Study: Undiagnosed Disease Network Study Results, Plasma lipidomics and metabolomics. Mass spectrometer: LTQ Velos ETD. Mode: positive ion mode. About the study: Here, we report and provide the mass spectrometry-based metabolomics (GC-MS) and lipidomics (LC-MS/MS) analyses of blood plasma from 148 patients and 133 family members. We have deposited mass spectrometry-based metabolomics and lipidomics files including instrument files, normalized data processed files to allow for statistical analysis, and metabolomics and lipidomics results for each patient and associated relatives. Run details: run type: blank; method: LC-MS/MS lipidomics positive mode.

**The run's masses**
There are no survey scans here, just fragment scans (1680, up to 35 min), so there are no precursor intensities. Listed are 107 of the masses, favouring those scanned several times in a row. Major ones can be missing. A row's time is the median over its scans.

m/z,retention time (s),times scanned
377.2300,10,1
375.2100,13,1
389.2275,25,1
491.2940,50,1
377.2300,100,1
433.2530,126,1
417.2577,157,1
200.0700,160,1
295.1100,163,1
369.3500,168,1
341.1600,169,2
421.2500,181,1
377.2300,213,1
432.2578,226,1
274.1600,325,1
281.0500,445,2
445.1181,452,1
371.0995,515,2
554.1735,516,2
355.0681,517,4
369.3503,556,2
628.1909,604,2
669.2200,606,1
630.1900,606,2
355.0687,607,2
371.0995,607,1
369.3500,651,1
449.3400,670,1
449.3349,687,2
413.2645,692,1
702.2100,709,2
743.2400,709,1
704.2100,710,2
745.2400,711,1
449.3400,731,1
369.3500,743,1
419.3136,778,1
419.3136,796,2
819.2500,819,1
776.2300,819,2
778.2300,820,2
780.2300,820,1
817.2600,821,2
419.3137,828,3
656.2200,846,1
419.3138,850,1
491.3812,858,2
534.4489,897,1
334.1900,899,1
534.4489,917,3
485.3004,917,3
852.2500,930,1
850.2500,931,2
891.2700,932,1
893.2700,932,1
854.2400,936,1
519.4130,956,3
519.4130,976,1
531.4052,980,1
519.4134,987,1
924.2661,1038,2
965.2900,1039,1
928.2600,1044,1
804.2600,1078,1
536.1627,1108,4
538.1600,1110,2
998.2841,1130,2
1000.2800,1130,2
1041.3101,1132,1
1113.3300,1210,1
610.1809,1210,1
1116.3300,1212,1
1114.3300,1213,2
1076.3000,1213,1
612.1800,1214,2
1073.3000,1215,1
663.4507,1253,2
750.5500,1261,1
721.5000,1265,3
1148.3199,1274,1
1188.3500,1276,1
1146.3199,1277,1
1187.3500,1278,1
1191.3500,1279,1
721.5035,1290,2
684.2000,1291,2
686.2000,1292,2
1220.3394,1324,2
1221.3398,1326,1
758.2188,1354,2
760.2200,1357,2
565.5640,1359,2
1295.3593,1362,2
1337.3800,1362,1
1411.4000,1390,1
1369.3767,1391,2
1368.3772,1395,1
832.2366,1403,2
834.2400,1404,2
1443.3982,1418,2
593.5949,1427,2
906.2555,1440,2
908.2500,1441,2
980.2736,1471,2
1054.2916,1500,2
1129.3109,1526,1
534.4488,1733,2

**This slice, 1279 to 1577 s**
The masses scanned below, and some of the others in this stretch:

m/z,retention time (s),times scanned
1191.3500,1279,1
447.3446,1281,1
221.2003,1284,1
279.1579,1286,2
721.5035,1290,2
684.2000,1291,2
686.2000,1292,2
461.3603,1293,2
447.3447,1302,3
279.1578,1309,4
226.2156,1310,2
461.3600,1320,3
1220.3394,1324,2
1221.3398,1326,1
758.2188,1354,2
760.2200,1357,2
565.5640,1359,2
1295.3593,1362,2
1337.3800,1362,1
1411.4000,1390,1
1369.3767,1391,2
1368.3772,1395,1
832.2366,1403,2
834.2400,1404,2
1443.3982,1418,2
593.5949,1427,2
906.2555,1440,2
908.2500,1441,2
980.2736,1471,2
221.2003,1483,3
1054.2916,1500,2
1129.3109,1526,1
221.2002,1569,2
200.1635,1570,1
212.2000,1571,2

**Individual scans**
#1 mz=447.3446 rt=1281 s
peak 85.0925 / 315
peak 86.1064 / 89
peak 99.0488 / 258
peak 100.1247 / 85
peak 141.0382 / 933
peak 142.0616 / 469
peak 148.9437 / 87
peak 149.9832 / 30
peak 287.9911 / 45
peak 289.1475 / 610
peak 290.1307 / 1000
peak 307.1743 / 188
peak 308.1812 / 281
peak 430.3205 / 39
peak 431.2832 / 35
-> Tentative composition C28H47O4+. This scan alone may not settle the call. Much of the strong signal is not assigned to this ion.

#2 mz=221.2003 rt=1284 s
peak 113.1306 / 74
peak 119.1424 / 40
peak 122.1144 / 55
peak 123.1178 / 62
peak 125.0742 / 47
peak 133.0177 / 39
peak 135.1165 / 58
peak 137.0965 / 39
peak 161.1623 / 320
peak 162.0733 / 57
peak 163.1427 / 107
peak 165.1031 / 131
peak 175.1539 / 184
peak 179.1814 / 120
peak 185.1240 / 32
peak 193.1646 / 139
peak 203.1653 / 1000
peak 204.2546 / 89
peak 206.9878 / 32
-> Tentative composition C14H25N2+. Much of the strong signal is not assigned to this ion.

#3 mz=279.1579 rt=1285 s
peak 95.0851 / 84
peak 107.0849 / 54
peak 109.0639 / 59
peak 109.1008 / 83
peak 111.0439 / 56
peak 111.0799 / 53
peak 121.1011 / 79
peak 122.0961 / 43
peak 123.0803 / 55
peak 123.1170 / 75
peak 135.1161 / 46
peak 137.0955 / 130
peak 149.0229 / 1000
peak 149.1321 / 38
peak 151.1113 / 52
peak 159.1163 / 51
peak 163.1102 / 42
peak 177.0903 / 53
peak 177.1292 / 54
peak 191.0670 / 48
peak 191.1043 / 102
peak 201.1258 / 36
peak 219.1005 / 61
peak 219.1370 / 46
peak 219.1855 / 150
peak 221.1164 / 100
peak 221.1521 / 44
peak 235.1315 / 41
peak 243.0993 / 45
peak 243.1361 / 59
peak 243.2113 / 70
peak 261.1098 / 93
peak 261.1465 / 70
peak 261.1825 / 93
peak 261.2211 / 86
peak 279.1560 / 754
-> Ion C16H23O4+, likely [M+H]+ of C16H22O4; structure open. (p = 1.00).
Structure candidates for C16H22O4 [M+H]+, most likely first: Dibutyl phthalate, CCCCOC(=O)c1ccccc1C(=O)OCCCC, p=0.16; Octyl hydrogen phthalate, CCCCCCCCOC(=O)c1ccccc1C(=O)O, p=0.08; Diisobutyl phthalate, CC(C)COC(=O)c1ccccc1C(=O)OCC(C)C, p=0.04; MEHP, CCCCC(CC)COC(=O)c1ccccc1C(=O)O, p=0.03; none of these, p=0.69
Assigned peaks: m/z 95.0851 C7H11+; m/z 107.0849 C8H11+; m/z 109.0639 C7H9O+; m/z 109.1008 C8H13+; m/z 111.0439 C6H7O2+; m/z 111.0799 C7H11O+; m/z 121.1011 C9H13+; m/z 123.0803 C8H11O+; m/z 123.1170 C9H15+; m/z 135.1161 C10H15+; m/z 137.0955 C9H13O+; m/z 149.0229 C8H5O3+; m/z 151.1113 C10H15O+; m/z 159.1163 C12H15+; m/z 177.0903 C11H13O2+; m/z 219.1005 C13H15O3+; m/z 219.1370 C14H19O2+; m/z 221.1164 C13H17O3+; m/z 221.1521 C14H21O2+; m/z 235.1315 C14H19O3+; m/z 243.1361 C16H19O2+; m/z 261.1465 C16H21O3+; m/z 279.1560 precursor

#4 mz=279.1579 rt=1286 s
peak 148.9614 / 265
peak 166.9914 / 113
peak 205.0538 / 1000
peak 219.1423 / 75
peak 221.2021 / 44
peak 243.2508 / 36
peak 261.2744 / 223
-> Ion formula C16H23O4+; adduct and structure open. This scan alone may not settle the call. Much of the strong signal is not assigned to this ion.

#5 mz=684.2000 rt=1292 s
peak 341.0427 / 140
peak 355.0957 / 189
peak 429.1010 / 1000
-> Reads as siloxane background ion. This scan alone may not settle the call. (p = 0.93)

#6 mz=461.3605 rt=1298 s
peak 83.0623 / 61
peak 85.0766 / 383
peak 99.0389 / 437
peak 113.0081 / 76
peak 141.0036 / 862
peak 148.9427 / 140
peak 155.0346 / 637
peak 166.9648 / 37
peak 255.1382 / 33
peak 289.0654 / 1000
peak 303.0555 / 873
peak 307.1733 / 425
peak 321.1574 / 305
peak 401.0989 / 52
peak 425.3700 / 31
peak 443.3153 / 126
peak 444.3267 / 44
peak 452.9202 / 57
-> Small ions: 155.0346 C7H7O4+, 85.0766 C4H9N2+.

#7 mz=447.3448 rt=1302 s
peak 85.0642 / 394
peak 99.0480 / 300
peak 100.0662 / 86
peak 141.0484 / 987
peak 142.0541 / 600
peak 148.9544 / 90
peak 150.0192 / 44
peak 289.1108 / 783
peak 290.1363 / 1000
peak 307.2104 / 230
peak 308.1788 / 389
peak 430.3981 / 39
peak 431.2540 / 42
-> Tentative composition C28H47O4+. This scan alone may not settle the call. Much of the strong signal is not assigned to this ion.

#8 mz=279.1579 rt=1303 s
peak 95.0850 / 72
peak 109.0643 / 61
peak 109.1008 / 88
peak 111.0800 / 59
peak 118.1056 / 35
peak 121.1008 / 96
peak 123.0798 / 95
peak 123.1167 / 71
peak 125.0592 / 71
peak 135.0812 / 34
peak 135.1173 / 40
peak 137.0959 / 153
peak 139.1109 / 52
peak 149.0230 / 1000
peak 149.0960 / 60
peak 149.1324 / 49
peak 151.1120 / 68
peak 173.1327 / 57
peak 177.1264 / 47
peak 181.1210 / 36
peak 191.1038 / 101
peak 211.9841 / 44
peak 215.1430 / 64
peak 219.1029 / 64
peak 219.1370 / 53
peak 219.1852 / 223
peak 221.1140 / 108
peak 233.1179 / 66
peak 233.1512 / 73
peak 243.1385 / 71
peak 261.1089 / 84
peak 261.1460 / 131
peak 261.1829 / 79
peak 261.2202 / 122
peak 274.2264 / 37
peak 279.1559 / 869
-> Ion C16H23O4+, likely [M+H]+ of C16H22O4; structure open. (p = 1.00).
Structure candidates for C16H22O4 [M+H]+, most likely first: Dibutyl phthalate, CCCCOC(=O)c1ccccc1C(=O)OCCCC, p=0.16; Octyl hydrogen phthalate, CCCCCCCCOC(=O)c1ccccc1C(=O)O, p=0.07; Diisobutyl phthalate, CC(C)COC(=O)c1ccccc1C(=O)OCC(C)C, p=0.03; none of these, p=0.74
Assigned peaks: m/z 95.0850 C7H11+; m/z 109.0643 C7H9O+; m/z 109.1008 C8H13+; m/z 111.0800 C7H11O+; m/z 121.1008 C9H13+; m/z 123.0798 C8H11O+; m/z 123.1167 C9H15+; m/z 125.0592 C7H9O2+; m/z 135.1173 C10H15+; m/z 137.0959 C9H13O+; m/z 139.1109 C9H15O+; m/z 149.0230 C8H5O3+; m/z 149.0960 C10H13O+; m/z 149.1324 C11H17+; m/z 151.1120 C10H15O+; m/z 173.1327 C13H17+; m/z 177.1264 C12H17O+; m/z 215.1430 C15H19O+; m/z 219.1029 C13H15O3+; m/z 219.1370 C14H19O2+; m/z 233.1179 C14H17O3+; m/z 243.1385 C16H19O2+; m/z 279.1559 precursor

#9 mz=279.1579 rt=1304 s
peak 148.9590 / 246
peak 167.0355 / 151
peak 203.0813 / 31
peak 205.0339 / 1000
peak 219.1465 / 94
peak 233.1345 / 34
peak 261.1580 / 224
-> Ion formula C16H23O4+; adduct and structure open. This scan alone may not settle the call. Much of the strong signal is not assigned to this ion.

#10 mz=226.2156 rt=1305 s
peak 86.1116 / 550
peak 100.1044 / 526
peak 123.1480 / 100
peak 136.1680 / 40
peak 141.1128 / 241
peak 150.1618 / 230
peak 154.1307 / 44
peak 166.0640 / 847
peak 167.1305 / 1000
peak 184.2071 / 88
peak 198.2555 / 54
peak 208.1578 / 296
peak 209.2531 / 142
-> Tentative composition C14H28NO+. Much of the strong signal is not assigned to this ion.

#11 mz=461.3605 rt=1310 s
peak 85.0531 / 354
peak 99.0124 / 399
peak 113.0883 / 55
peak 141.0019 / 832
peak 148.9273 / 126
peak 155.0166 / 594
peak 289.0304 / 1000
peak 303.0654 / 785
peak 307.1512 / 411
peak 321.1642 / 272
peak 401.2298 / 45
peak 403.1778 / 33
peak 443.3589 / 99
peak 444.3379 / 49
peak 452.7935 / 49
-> Tentative composition C29H49O4+. This scan alone may not settle the call. Much of the strong signal is not assigned to this ion.

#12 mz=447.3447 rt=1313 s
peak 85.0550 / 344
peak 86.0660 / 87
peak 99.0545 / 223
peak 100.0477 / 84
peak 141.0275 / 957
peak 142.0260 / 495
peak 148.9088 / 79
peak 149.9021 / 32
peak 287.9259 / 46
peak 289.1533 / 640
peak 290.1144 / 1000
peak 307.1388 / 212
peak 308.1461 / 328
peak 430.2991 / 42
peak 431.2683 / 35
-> Tentative composition C28H47O4+. This scan alone may not settle the call. Much of the strong signal is not assigned to this ion.

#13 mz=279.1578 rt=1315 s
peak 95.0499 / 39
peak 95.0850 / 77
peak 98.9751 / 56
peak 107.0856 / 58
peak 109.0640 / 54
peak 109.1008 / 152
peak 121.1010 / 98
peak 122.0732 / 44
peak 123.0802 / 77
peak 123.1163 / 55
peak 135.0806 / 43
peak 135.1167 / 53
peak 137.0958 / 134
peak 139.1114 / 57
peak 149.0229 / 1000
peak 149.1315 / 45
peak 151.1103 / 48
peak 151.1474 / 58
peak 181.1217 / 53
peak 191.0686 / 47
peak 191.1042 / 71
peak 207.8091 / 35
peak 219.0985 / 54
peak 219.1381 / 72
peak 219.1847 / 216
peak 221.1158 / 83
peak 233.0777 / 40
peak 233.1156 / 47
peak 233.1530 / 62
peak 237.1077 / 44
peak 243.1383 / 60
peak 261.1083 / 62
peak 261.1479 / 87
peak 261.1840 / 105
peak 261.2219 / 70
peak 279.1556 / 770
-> Ion C16H23O4+, likely [M+H]+ of C16H22O4; structure open. (p = 1.00).
Structure candidates for C16H22O4 [M+H]+, most likely first: Dibutyl phthalate, CCCCOC(=O)c1ccccc1C(=O)OCCCC, p=0.16; Octyl hydrogen phthalate, CCCCCCCCOC(=O)c1ccccc1C(=O)O, p=0.07; Diisobutyl phthalate, CC(C)COC(=O)c1ccccc1C(=O)OCC(C)C, p=0.05; MEHP, CCCCC(CC)COC(=O)c1ccccc1C(=O)O, p=0.04; none of these, p=0.68
Assigned peaks: m/z 95.0850 C7H11+; m/z 107.0856 C8H11+; m/z 109.0640 C7H9O+; m/z 109.1008 C8H13+; m/z 121.1010 C9H13+; m/z 123.0802 C8H11O+; m/z 123.1163 C9H15+; m/z 135.0806 C9H11O+; m/z 135.1167 C10H15+; m/z 137.0958 C9H13O+; m/z 139.1114 C9H15O+; m/z 149.0229 C8H5O3+; m/z 149.1315 C11H17+; m/z 151.1474 C11H19+; m/z 181.1217 C11H17O2+; m/z 219.1381 C14H19O2+; m/z 221.1158 C13H17O3+; m/z 233.1156 C14H17O3+; m/z 233.1530 C15H21O2+; m/z 243.1383 C16H19O2+; m/z 261.1479 C16H21O3+

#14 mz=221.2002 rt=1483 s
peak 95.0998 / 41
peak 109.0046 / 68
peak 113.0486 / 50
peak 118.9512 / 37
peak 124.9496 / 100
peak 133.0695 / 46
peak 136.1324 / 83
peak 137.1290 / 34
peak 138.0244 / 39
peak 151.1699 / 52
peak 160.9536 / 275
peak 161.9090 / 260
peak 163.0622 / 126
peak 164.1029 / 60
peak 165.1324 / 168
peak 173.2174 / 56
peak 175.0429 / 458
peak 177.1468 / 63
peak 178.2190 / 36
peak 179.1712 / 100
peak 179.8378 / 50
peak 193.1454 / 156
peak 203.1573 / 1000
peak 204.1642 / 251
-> Tentative composition C14H25N2+. This scan alone may not settle the call. Much of the strong signal is not assigned to this ion.

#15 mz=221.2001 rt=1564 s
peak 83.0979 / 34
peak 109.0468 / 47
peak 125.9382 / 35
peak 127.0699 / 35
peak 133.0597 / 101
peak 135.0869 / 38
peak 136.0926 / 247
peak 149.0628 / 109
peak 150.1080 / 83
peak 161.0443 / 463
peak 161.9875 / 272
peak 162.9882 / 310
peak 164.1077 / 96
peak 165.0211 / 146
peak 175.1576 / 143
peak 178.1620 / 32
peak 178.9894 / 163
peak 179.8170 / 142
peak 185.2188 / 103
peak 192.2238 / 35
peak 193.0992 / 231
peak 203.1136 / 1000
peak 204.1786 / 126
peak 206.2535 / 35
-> Neutral losses: C2H6O to 175.1576.

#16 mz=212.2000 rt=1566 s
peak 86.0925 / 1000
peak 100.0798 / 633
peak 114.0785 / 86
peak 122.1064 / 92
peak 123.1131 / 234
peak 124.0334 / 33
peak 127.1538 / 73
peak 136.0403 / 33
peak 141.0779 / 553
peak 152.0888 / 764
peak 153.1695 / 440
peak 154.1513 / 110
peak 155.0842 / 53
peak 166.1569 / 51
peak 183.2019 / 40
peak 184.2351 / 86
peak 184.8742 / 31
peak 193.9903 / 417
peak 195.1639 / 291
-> Tentative composition C13H26NO+. This scan alone may not settle the call. Much of the strong signal is not assigned to this ion.

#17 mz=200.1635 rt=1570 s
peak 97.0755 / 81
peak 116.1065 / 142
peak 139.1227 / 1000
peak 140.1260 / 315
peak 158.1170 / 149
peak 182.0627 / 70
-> Tentative composition C11H22NO2+. This spectrum alone may not be enough to confirm it.

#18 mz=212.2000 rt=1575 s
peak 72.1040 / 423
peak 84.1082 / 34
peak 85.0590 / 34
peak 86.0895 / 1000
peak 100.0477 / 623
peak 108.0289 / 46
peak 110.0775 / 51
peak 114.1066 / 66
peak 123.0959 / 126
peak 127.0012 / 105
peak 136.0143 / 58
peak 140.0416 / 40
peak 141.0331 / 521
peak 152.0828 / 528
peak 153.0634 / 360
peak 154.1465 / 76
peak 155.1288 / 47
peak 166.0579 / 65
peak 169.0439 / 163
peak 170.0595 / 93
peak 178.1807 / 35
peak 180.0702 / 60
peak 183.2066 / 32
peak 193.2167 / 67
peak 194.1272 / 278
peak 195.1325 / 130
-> Tentative composition C13H26NO+. This scan alone may not settle the call. Much of the strong signal is not assigned to this ion.

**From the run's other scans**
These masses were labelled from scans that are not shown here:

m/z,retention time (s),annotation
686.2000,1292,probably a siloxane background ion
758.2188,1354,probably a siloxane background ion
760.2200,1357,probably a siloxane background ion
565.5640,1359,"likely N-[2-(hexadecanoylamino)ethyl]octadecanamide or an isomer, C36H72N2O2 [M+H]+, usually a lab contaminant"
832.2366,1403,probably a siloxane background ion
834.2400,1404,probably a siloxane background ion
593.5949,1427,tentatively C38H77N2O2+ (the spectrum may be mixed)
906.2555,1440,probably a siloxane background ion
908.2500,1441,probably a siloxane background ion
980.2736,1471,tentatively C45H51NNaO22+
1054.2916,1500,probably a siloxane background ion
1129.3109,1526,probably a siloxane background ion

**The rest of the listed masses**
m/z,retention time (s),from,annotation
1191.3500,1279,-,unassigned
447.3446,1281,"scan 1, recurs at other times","tentatively C28H47O4+ (the spectrum may be mixed) (perhaps background, or a peak's tail)"
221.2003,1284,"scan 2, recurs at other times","tentatively C14H25N2+ (the spectrum may be mixed) (perhaps background, or a peak's tail)"
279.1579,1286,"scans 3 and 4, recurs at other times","probably C16H22O4 [M+H]+ (perhaps background, or a peak's tail)"
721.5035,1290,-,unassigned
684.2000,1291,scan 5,probably a siloxane background ion
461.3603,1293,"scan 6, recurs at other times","unassigned (perhaps background, or a peak's tail)"
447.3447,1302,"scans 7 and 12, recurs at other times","tentatively C28H47O4+ (the spectrum may be mixed) (perhaps background, or a peak's tail)"
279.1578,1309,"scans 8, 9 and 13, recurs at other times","probably C16H22O4 [M+H]+ (perhaps background, or a peak's tail)"
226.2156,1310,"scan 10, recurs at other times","tentatively C14H28NO+ (the spectrum may be mixed) (perhaps background, or a peak's tail)"
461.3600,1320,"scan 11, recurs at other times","tentatively C29H49O4+ (the spectrum may be mixed) (perhaps background, or a peak's tail)"
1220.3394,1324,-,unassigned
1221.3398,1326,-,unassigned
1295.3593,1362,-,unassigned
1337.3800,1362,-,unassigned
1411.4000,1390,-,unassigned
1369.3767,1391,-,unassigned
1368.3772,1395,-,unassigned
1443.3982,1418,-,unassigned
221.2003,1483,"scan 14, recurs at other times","tentatively C14H25N2+ (the spectrum may be mixed) (perhaps background, or a peak's tail)"
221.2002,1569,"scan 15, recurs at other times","unassigned (perhaps background, or a peak's tail)"
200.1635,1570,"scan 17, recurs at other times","tentatively C11H22NO2+ (perhaps background, or a peak's tail)"
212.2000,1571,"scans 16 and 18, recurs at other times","tentatively C13H26NO+ (the spectrum may be mixed) (perhaps background, or a peak's tail)"